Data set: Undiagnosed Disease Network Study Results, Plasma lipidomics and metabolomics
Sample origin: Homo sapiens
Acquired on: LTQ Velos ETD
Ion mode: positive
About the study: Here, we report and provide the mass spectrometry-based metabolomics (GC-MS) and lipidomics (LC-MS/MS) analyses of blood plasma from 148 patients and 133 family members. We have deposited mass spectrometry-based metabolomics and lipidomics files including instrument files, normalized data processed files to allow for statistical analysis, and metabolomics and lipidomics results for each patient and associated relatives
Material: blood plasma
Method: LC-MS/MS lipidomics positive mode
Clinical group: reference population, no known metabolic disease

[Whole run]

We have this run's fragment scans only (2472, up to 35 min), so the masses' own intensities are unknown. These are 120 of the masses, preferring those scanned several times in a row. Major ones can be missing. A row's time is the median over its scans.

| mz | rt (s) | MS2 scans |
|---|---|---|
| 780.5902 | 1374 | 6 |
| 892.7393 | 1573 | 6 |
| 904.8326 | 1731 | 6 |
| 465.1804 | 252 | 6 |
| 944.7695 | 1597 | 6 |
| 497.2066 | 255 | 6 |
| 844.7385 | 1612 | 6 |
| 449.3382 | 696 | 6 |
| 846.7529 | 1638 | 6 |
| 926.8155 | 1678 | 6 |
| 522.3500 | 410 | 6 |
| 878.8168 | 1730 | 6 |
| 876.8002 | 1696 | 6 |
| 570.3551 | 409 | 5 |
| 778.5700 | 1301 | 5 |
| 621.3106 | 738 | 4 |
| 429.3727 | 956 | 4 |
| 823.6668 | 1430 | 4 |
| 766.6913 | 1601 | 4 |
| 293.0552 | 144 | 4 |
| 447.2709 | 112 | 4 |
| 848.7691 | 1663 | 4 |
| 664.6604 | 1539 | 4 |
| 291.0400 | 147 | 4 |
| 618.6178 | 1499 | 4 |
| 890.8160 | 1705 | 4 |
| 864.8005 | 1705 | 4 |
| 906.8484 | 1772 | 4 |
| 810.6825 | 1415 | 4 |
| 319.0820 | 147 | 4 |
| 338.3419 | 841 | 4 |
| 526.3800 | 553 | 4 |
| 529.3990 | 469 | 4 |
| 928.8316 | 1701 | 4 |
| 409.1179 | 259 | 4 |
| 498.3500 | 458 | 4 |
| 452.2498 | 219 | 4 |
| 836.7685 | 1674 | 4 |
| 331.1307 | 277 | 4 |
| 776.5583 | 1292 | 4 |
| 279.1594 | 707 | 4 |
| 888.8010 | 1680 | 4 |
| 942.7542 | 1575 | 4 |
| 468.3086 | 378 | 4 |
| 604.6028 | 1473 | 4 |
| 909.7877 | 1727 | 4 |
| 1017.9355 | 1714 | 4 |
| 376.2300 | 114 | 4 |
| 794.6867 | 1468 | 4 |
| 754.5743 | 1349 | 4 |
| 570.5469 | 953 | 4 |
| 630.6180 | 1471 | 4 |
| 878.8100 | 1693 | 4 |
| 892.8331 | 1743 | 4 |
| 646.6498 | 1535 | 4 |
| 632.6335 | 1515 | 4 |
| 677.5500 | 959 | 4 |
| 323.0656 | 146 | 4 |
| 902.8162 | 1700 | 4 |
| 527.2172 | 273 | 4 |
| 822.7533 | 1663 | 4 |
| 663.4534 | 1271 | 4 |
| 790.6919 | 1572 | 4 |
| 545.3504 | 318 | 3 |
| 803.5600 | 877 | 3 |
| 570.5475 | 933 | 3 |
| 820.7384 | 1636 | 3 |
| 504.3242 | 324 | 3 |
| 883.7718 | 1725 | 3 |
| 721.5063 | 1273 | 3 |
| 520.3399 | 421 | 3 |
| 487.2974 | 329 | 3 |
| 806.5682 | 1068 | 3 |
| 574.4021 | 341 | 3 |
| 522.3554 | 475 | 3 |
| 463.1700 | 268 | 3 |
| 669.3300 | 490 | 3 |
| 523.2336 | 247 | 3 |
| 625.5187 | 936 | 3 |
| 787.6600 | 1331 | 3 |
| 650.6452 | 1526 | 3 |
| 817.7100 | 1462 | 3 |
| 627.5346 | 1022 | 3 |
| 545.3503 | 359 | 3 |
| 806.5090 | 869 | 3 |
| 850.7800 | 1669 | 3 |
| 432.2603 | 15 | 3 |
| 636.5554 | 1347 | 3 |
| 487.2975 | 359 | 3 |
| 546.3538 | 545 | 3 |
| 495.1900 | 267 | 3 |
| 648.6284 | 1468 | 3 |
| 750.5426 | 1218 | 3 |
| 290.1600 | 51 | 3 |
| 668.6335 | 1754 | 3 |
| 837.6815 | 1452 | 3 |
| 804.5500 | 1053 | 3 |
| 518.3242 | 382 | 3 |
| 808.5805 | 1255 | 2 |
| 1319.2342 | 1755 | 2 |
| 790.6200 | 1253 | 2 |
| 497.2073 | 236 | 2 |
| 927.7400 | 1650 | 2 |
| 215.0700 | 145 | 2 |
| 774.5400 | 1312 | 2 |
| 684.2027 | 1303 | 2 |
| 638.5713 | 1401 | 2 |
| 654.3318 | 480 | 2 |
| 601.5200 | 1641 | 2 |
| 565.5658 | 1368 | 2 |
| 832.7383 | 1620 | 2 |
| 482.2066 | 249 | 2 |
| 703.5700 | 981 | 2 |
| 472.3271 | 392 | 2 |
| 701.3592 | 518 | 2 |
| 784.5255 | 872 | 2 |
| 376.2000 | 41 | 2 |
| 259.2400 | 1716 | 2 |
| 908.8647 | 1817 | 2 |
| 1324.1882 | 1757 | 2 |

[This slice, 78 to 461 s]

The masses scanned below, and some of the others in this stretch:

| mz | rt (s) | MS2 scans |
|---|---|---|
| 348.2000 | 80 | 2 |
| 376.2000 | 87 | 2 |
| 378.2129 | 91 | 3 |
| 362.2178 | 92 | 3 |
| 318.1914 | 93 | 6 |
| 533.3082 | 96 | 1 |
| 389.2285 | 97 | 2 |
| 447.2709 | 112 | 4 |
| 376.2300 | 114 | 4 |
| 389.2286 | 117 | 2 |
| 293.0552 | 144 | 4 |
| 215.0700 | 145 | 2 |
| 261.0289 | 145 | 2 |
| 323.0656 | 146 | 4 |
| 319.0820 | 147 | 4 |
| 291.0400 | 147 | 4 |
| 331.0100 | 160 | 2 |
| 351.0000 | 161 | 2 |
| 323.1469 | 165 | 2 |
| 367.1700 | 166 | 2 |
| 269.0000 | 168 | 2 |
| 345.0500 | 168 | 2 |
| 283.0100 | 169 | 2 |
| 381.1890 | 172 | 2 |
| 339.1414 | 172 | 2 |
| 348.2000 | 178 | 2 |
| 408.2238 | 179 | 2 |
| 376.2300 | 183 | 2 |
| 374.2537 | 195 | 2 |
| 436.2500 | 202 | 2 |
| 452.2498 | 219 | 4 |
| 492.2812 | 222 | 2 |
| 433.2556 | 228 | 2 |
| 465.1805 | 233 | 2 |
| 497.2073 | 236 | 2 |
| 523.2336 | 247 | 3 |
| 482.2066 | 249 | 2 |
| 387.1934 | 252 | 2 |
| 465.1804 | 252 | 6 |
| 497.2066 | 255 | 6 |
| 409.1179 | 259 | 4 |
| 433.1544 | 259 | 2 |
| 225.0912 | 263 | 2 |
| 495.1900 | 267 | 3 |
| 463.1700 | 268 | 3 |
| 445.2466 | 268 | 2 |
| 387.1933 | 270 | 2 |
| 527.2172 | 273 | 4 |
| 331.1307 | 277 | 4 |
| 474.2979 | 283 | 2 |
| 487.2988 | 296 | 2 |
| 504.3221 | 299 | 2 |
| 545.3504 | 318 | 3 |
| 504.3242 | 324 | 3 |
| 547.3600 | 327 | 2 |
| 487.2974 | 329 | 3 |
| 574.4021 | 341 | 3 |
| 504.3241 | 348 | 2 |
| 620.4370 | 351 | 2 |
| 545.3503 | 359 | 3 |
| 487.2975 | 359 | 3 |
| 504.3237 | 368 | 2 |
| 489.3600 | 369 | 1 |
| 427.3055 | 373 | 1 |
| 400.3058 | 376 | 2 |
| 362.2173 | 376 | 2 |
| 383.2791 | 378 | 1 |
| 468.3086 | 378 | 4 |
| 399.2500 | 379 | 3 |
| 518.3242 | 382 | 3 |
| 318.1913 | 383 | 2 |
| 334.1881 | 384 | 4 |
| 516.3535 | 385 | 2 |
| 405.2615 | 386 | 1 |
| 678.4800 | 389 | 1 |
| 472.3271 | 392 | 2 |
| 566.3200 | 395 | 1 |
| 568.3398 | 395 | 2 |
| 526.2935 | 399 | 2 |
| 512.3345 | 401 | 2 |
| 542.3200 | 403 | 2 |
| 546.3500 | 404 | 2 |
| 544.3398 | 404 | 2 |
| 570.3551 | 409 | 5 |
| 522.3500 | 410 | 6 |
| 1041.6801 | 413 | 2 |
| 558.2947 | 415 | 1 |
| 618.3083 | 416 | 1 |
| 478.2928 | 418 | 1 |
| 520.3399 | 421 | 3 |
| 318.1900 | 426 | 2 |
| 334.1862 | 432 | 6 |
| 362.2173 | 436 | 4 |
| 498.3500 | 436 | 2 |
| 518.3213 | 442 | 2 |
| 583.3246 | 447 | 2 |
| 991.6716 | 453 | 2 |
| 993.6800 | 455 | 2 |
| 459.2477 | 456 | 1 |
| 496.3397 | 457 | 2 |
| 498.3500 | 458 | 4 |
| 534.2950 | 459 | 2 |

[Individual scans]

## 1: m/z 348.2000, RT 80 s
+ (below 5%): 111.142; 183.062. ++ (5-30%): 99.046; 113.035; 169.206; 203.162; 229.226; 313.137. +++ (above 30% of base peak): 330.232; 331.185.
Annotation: Tentative composition C16H30NO7+. This scan alone may not settle the call. Some main peaks are unassigned, so the spectrum may be mixed.

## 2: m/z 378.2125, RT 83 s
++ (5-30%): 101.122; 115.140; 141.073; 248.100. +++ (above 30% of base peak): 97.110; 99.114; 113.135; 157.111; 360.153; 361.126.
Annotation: Tentative composition C17H32NO8+. This scan alone may not settle the call. Some main peaks are unassigned, so the spectrum may be mixed.

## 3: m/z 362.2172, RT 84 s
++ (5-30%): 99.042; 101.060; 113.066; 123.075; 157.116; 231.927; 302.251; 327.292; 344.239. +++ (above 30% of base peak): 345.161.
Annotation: The ion is C17H32NO7+. This scan alone may not settle the call. Some main peaks are unassigned, so the spectrum may be mixed.

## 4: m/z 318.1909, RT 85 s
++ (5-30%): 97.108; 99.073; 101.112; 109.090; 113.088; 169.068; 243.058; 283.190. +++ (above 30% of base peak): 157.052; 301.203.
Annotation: The ion is C15H28NO6+. This scan alone may not settle the call. Some main peaks are unassigned, so the spectrum may be mixed.

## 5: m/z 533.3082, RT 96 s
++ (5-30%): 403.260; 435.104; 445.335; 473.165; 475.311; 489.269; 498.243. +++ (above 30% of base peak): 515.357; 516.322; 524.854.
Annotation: Tentative composition C30H45O8+. This scan alone may not settle the call. Some main peaks are unassigned, so the spectrum may be mixed.

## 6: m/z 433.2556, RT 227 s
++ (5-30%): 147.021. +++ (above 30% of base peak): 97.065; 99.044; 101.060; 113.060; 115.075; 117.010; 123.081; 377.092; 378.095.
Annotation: By mass alone: 123.081 C8H11O+, 115.075 C6H11O2+, 101.060 C5H9O2+, 99.044 C5H7O2+. Formula: undetermined. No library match.

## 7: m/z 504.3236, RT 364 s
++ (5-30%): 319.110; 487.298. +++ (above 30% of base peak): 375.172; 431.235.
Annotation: Tentative composition C29H47NO4P+. Confidence 0.59.
Assigned peaks: m/z 487.298 C29H44O4P+ (NH3 lost); m/z 431.235 C25H36O4P+ (C4H11N lost); m/z 375.172 C21H28O4P+; m/z 319.110 C17H20O4P+
Possible structures for C29H43O4P [M+NH4]+ (probability): CC(C)(C)c1cc2c(c(C(C)(C)C)c1)OP(=O)(O)Oc1c(cc(C(C)(C)C)cc1C(C)(C)C)C2 (0.47); other (0.53)

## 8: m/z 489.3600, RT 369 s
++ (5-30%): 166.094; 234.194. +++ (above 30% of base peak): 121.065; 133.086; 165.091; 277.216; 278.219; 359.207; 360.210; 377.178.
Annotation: The ion is C26H50NO7+. What was isolated is the M+1 isotope of that ion.

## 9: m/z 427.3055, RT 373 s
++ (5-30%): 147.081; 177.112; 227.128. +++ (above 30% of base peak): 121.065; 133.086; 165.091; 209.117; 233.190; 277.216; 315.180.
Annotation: [M+H]+ of C24H42O6; best candidate, uncertain: CC(C)(C)CC(C)(C)c1ccc(OCCOCCOCCOCCOCCO)cc1. Confidence 0.69. Likely class: Benzene and substituted derivatives.
Assigned peaks: m/z 315.180 C16H27O6+; m/z 277.216 C18H29O2+; m/z 233.190 C16H25O+; m/z 227.128 C12H19O4+; m/z 209.117 C12H17O3+; m/z 165.091 C10H13O2+; m/z 147.081 C10H11O+; m/z 121.065 C8H9O+
Possible structures for C24H42O6 [M+H]+ (probability): CC(C)(C)CC(C)(C)c1ccc(OCCOCCOCCOCCOCCO)cc1 (0.69); CCCCCC(C)(C)c1ccc(OCCOCCOCCOCCOCCO)cc1 (0.04); other (0.27)

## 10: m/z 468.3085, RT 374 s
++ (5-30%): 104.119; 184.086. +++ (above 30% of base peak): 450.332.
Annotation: The ion is C22H47NO7P+. This scan alone may not settle the call. Some main peaks are unassigned, so the spectrum may be mixed.

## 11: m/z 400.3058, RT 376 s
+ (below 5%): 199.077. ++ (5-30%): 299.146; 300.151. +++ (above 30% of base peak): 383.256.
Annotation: Tentative composition C22H42NO5+. Some main peaks are unassigned, so the spectrum may be mixed.

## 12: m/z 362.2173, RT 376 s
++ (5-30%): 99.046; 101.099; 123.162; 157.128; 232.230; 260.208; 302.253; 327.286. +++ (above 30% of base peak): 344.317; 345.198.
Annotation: The ion is C17H32NO7+. This scan alone may not settle the call.

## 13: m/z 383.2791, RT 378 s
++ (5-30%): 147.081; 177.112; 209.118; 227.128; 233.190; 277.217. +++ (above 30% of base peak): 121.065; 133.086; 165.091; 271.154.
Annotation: [M+H]+ of C22H38O5, probably Triton X-45(n=4), CC(C)(C)CC(C)(C)c1ccc(OCCOCCOCCOCCO)cc1. Confidence 0.75. Likely class: Benzene and substituted derivatives.
Assigned peaks: m/z 277.217 C18H29O2+ from *CCOCCOc1ccc(C(C)(C)CC(C)(C)C)cc1; m/z 271.154 C14H23O5+ from *c1ccc(OCCOCCOCCOCCO)cc1; m/z 233.190 C16H25O+ from *CCOc1ccc(C(C)(C)CC(C)(C)C)cc1; m/z 227.128 C12H19O4+; m/z 209.118 C12H17O3+; m/z 165.091 C10H13O2+; m/z 147.081 C10H11O+; m/z 121.065 C8H9O+
Possible structures for C22H38O5 [M+H]+ (probability): Triton X-45(n=4), CC(C)(C)CC(C)(C)c1ccc(OCCOCCOCCOCCO)cc1 (0.75); other (0.25)

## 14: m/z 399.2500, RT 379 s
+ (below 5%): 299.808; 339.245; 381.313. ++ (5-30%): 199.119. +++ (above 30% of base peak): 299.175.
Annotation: The ion is C18H40O7P+. This scan alone may not settle the call.

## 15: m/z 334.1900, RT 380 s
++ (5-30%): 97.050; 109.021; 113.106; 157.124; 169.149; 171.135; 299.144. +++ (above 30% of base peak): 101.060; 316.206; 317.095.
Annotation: By mass alone: 101.060 C5H9O2+. Formula: undetermined. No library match.

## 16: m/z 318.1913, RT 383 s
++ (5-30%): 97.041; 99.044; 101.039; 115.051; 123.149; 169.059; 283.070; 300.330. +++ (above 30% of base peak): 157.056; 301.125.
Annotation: The ion is C15H28NO6+. This scan alone may not settle the call. Some main peaks are unassigned, so the spectrum may be mixed.

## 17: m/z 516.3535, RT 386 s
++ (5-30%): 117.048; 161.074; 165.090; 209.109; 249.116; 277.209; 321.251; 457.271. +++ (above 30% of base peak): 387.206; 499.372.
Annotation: The ion is C27H50NO8+. This scan alone may not settle the call. Some main peaks are unassigned, so the spectrum may be mixed.

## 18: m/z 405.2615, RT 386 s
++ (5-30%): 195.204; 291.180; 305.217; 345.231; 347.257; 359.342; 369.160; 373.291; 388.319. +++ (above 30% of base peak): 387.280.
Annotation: Tentative composition C22H38NaO5+. This ion alone may not settle the call.

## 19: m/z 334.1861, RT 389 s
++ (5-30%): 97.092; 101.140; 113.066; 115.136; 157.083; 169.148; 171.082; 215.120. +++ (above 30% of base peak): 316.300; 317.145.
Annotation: The ion is C15H28NO7+. This scan alone may not settle the call.

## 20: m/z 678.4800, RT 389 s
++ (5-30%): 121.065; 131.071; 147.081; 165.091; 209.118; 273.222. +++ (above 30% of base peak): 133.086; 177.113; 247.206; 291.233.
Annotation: [M+NH4]+ of C35H64O11; a weak lead is CCCCCCCCCc1ccc(OCCOCCOCCOCCOCCOCCOCCOCCOCCOCCO)cc1 or something close to it. Confidence 0.50.
Assigned peaks: m/z 291.233 C19H31O2+; m/z 273.222 C19H29O+; m/z 247.206 C17H27O+; m/z 209.118 C12H17O3+; m/z 177.113 C8H17O4+; m/z 165.091 C10H13O2+; m/z 147.081 C10H11O+; m/z 133.086 C6H13O3+; m/z 131.071 C6H11O3+; m/z 121.065 C8H9O+
Possible structures for C35H64O11 [M+NH4]+ (probability): CCCCCCCCCc1ccc(OCCOCCOCCOCCOCCOCCOCCOCCOCCOCCO)cc1 (0.27); CCCCCCC(C)(C)c1ccc(OCCOCCOCCOCCOCCOCCOCCOCCOCCOCCO)cc1 (0.16); CC(C)CC(C)CC(C)c1ccc(OCCOCCOCCOCCOCCOCCOCCOCCOCCOCCO)cc1 (0.04); other (0.53)

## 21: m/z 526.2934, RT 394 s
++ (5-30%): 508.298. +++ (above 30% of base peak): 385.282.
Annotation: Tentative composition C27H45NO7P+. This scan alone may not settle the call.

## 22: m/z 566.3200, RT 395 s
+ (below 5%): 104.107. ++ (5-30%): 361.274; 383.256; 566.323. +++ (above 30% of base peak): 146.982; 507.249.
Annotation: Probably LPC 20:4, C28H50NO7P, as [M+Na]+. Confidence 0.85.
Assigned peaks: m/z 566.323 C28H50NNaO7P+ precursor; m/z 507.249 C25H41NaO7P+ (C3H9N lost); m/z 361.274 C23H37O3+; m/z 146.982 C2H5NaO4P+

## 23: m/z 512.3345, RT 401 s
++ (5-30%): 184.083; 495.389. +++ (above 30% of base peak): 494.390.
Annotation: The ion is C24H51NO8P+. This scan alone may not settle the call. Some main peaks are unassigned, so the spectrum may be mixed.

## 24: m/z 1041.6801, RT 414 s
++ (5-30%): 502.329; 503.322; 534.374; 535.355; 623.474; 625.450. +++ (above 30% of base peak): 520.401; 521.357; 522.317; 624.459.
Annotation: Tentative composition C52H101N2O14P2+. What was isolated is the M+2 isotope of that ion.

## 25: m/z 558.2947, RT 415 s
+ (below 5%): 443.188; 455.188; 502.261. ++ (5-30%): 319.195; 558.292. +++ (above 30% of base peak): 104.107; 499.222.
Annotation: Probably LPC 18:2, C26H50NO7P, as [M+K]+. This ion alone may not settle the call. Confidence 0.78.
Assigned peaks: m/z 558.292 C26H50KNO7P+ precursor; m/z 499.222 C23H41KO7P+ (C3H9N lost); m/z 104.107 C5H14NO+

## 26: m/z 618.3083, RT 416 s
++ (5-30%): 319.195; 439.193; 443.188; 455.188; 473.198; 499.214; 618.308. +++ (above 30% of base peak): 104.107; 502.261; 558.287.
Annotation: Mass differences fit C2H4O2 to 558.287. By mass alone: 104.107 C5H14NO+. Commonly read as 104.107 (choline), though other structures fit. Formula: undetermined. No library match.

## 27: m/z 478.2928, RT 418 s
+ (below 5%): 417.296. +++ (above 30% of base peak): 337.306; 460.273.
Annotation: The ion is C23H45NO7P+. This scan alone may not settle the call. Some main peaks are unassigned, so the spectrum may be mixed.

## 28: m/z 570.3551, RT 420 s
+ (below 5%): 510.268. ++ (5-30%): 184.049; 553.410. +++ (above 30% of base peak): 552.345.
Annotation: Probably LPC 22:5, C30H52NO7P, as [M+H]+. This scan alone may not settle the call. Confidence 0.85.
Assigned peaks: m/z 552.345 C30H51NO6P+ (H2O lost)

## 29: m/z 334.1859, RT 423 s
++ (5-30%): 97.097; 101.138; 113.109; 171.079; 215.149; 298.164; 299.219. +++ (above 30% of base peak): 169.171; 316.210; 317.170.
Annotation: The ion is C15H28NO7+. This scan alone may not settle the call.

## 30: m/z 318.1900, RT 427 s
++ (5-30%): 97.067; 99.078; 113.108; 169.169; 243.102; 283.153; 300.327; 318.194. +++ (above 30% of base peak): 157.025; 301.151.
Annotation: The ion is C15H28NO6+. This scan alone may not settle the call.

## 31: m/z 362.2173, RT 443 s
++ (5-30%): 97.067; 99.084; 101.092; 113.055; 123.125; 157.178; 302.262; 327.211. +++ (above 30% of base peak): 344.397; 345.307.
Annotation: The ion is C17H32NO7+. This scan alone may not settle the call.

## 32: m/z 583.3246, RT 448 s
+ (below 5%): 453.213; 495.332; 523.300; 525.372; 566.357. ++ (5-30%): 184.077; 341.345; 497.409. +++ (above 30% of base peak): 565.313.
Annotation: Tentative composition C32H48NaO8+. Confidence 0.78.
Assigned peaks: m/z 565.313 C32H46NaO7+ (H2O lost)

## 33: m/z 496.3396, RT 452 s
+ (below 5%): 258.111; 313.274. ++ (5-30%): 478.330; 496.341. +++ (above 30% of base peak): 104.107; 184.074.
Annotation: Fragments are those of a lysophosphatidylcholine. Mass fits LPC 16:0, C24H50NO7P, as [M+H]+. The spectrum gives chain length, not branching or attachment site.
Assigned peaks: m/z 496.341 C24H51NO7P+ precursor; m/z 478.330 C24H49NO6P+ (H2O lost); m/z 184.074 C5H15NO4P+; m/z 104.107 C5H14NO+

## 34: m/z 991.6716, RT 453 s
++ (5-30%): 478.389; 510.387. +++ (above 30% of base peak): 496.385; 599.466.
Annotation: Comes out with scan 33, and together they fit one molecule, C24H50NO7P, as [M+H]+ there and [2M+H]+ here. The ion is then C48H101N2O14P2+.
Assigned peaks: m/z 478.389 C29H52NO4+

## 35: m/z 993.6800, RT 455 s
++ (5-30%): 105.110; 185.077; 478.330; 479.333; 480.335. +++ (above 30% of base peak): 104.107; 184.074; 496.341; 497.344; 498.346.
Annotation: Tentative composition C48H101N2O14P2+. What was isolated is the M+2 isotope of that ion. Confidence 0.72.

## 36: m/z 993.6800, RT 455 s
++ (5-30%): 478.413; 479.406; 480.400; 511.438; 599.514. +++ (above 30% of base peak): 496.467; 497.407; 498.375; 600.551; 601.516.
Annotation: Tentative composition C48H101N2O14P2+. What was isolated is the M+2 isotope of that ion. Confidence 0.88.

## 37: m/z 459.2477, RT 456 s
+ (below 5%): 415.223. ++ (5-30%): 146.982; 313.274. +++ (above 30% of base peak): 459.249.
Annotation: [M+Na]+ of C21H41O7P; a weak lead is C=COP(=O)(O)OCC(O)COC(=O)CCCCCCCCCCCCCCC or something close to it. Confidence 0.51. Likely class: Glycerophospholipids.
Assigned peaks: m/z 459.249 C21H41NaO7P+ precursor; m/z 313.274 C19H37O3+; m/z 146.982 C2H5NaO4P+
Possible structures for C21H41O7P [M+Na]+ (probability): C=COP(=O)(O)OCC(O)COC(=O)CCCCCCCCCCCCCCC (0.25); CCCCCCCCCCCCCCCC(=O)OCC(O)COP1(=O)OCCO1 (in silico) (0.10); other (0.65)

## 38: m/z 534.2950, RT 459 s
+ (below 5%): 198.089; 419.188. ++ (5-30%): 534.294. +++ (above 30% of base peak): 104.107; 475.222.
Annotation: Comes out with scan 33, and together they fit one molecule, C24H50NO7P, as [M+H]+ there and [M+K]+ here. A weak lead: LPC 16:0, C24H50NO7P, [M+K]+. Confidence 0.51.
Assigned peaks: m/z 534.294 C24H50KNO7P+ precursor; m/z 475.222 C21H41KO7P+ (C3H9N lost); m/z 104.107 C5H14NO+

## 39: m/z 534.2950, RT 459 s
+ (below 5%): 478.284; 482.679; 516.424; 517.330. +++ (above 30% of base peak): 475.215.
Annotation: Comes out with scan 33, and together they fit one molecule, C24H50NO7P, as [M+H]+ there and [M+K]+ here. That would make the ion C24H50KNO7P+.

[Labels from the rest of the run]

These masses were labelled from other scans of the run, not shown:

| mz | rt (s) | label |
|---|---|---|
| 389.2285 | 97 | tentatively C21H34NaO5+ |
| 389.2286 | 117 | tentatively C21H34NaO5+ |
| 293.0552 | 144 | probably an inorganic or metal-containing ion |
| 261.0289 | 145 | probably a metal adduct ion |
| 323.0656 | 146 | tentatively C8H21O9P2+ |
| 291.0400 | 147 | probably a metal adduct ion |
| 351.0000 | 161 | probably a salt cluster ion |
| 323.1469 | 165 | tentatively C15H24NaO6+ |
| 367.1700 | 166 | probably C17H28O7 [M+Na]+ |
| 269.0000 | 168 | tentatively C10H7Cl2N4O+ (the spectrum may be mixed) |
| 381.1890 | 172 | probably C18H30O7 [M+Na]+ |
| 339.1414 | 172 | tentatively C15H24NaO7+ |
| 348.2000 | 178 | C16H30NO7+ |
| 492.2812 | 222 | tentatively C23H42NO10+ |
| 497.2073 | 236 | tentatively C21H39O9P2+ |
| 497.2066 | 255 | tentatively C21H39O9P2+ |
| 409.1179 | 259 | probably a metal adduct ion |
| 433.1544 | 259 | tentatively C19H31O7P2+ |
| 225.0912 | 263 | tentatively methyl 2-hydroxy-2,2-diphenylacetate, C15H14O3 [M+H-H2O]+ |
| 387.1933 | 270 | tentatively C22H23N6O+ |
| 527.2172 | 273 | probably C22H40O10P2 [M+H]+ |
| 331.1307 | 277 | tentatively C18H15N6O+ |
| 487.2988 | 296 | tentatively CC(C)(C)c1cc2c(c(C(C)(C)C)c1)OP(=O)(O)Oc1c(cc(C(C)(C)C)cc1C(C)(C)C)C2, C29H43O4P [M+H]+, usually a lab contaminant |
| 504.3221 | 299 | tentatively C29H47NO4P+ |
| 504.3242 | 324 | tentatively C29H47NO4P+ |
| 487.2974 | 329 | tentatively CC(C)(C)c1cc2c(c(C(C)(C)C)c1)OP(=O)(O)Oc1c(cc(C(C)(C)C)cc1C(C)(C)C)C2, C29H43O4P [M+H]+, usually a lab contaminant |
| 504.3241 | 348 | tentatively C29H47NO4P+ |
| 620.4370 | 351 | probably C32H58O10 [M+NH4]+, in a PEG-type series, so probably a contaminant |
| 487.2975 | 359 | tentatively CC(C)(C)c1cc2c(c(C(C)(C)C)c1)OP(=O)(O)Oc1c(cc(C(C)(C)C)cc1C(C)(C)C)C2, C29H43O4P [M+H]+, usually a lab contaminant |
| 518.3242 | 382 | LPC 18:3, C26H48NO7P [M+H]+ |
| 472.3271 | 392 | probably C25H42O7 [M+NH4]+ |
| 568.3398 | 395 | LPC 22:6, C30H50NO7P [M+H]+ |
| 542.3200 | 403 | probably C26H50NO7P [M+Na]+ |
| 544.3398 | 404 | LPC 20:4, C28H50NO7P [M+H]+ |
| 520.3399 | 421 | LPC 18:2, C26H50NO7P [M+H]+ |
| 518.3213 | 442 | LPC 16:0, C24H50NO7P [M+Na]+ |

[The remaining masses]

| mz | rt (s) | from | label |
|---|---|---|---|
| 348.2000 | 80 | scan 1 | tentatively C16H30NO7+ (the spectrum may be mixed) |
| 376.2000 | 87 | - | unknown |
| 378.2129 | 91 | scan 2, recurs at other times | tentatively C17H32NO8+ (the spectrum may be mixed) (perhaps background, or a peak's tail) |
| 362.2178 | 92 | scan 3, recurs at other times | probably C17H32NO7+ (the spectrum may be mixed) (perhaps background, or a peak's tail) |
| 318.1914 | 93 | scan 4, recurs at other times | probably C15H28NO6+ (the spectrum may be mixed) (perhaps background, or a peak's tail) |
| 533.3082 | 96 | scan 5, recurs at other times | tentatively C30H45O8+ (the spectrum may be mixed) (perhaps background, or a peak's tail) |
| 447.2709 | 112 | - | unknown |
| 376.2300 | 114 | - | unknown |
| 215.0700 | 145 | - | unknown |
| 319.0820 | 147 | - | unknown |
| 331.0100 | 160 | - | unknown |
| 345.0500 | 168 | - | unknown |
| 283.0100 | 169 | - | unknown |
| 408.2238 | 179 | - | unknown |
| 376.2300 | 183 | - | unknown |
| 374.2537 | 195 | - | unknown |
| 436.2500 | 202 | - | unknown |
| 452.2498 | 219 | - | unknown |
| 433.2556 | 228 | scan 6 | unknown |
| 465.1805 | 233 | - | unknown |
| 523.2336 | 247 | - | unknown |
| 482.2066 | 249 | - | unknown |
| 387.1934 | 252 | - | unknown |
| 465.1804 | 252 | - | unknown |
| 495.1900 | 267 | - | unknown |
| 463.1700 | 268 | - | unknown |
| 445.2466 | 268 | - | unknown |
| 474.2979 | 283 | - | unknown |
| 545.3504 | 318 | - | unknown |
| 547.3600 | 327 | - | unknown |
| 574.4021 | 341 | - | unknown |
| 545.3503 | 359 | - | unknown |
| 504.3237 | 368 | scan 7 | tentatively C29H47NO4P+ |
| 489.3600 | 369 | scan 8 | perhaps an isotope peak of C26H50NO7+ |
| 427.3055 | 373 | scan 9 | tentatively CC(C)(C)CC(C)(C)c1ccc(OCCOCCOCCOCCOCCO)cc1, C24H42O6 [M+H]+, usually a lab contaminant |
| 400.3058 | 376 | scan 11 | tentatively C22H42NO5+ (the spectrum may be mixed) |
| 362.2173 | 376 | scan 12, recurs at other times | probably C17H32NO7+ (perhaps background, or a peak's tail) |
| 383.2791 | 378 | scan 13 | likely Triton X-45(n=4), C22H38O5 [M+H]+, usually a lab contaminant |
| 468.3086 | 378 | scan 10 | probably C22H47NO7P+ (the spectrum may be mixed) |
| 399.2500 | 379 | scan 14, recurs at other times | probably C18H40O7P+ (perhaps background, or a peak's tail) |
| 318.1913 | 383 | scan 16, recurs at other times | probably C15H28NO6+ (the spectrum may be mixed) (perhaps background, or a peak's tail) |
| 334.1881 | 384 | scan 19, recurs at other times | probably C15H28NO7+ (perhaps background, or a peak's tail) |
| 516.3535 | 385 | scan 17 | probably C27H50NO8+ (the spectrum may be mixed) |
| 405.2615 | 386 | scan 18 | tentatively C22H38NaO5+ |
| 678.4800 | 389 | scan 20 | tentatively CCCCCCCCCc1ccc(OCCOCCOCCOCCOCCOCCOCCOCCOCCOCCO)cc1 or an isomer, C35H64O11 [M+NH4]+, usually a lab contaminant |
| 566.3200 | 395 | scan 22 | likely LPC 20:4, C28H50NO7P [M+Na]+ |
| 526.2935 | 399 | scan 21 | tentatively C27H45NO7P+ |
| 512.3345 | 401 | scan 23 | probably C24H51NO8P+ (the spectrum may be mixed) |
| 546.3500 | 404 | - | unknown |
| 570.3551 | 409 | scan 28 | likely LPC 22:5, C30H52NO7P [M+H]+ |
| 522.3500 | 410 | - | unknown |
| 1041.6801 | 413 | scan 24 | perhaps an isotope peak of C52H101N2O14P2+ |
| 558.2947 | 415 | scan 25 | likely LPC 18:2, C26H50NO7P [M+K]+ |
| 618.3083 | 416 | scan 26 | unknown |
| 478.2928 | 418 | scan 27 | probably C23H45NO7P+ (the spectrum may be mixed) |
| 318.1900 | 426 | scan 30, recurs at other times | probably C15H28NO6+ (perhaps background, or a peak's tail) |
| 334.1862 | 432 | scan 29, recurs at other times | probably C15H28NO7+ (perhaps background, or a peak's tail) |
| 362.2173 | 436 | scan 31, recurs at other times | probably C17H32NO7+ (perhaps background, or a peak's tail) |
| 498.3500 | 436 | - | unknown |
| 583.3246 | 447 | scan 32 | tentatively C32H48NaO8+ |
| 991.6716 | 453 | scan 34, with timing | probably [2M+H]+ of the molecule that gives 496.3397 (LPC 16:0) |
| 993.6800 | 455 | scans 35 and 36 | perhaps an isotope peak of C48H101N2O14P2+ |
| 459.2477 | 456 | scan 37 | tentatively C=COP(=O)(O)OCC(O)COC(=O)CCCCCCCCCCCCCCC or an isomer, C21H41O7P [M+Na]+ |
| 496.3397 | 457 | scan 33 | LPC 16:0, C24H50NO7P [M+H]+ |
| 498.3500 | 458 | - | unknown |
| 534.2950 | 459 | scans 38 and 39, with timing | probably [M+K]+ of the molecule that gives 496.3397 (LPC 16:0) |

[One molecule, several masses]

- At 457 s, 3 masses probably come from one molecule, LPC 16:0 (C24H50NO7P): 496.3397 [M+H]+, 534.2950 [M+K]+ and 991.6716 [2M+H]+.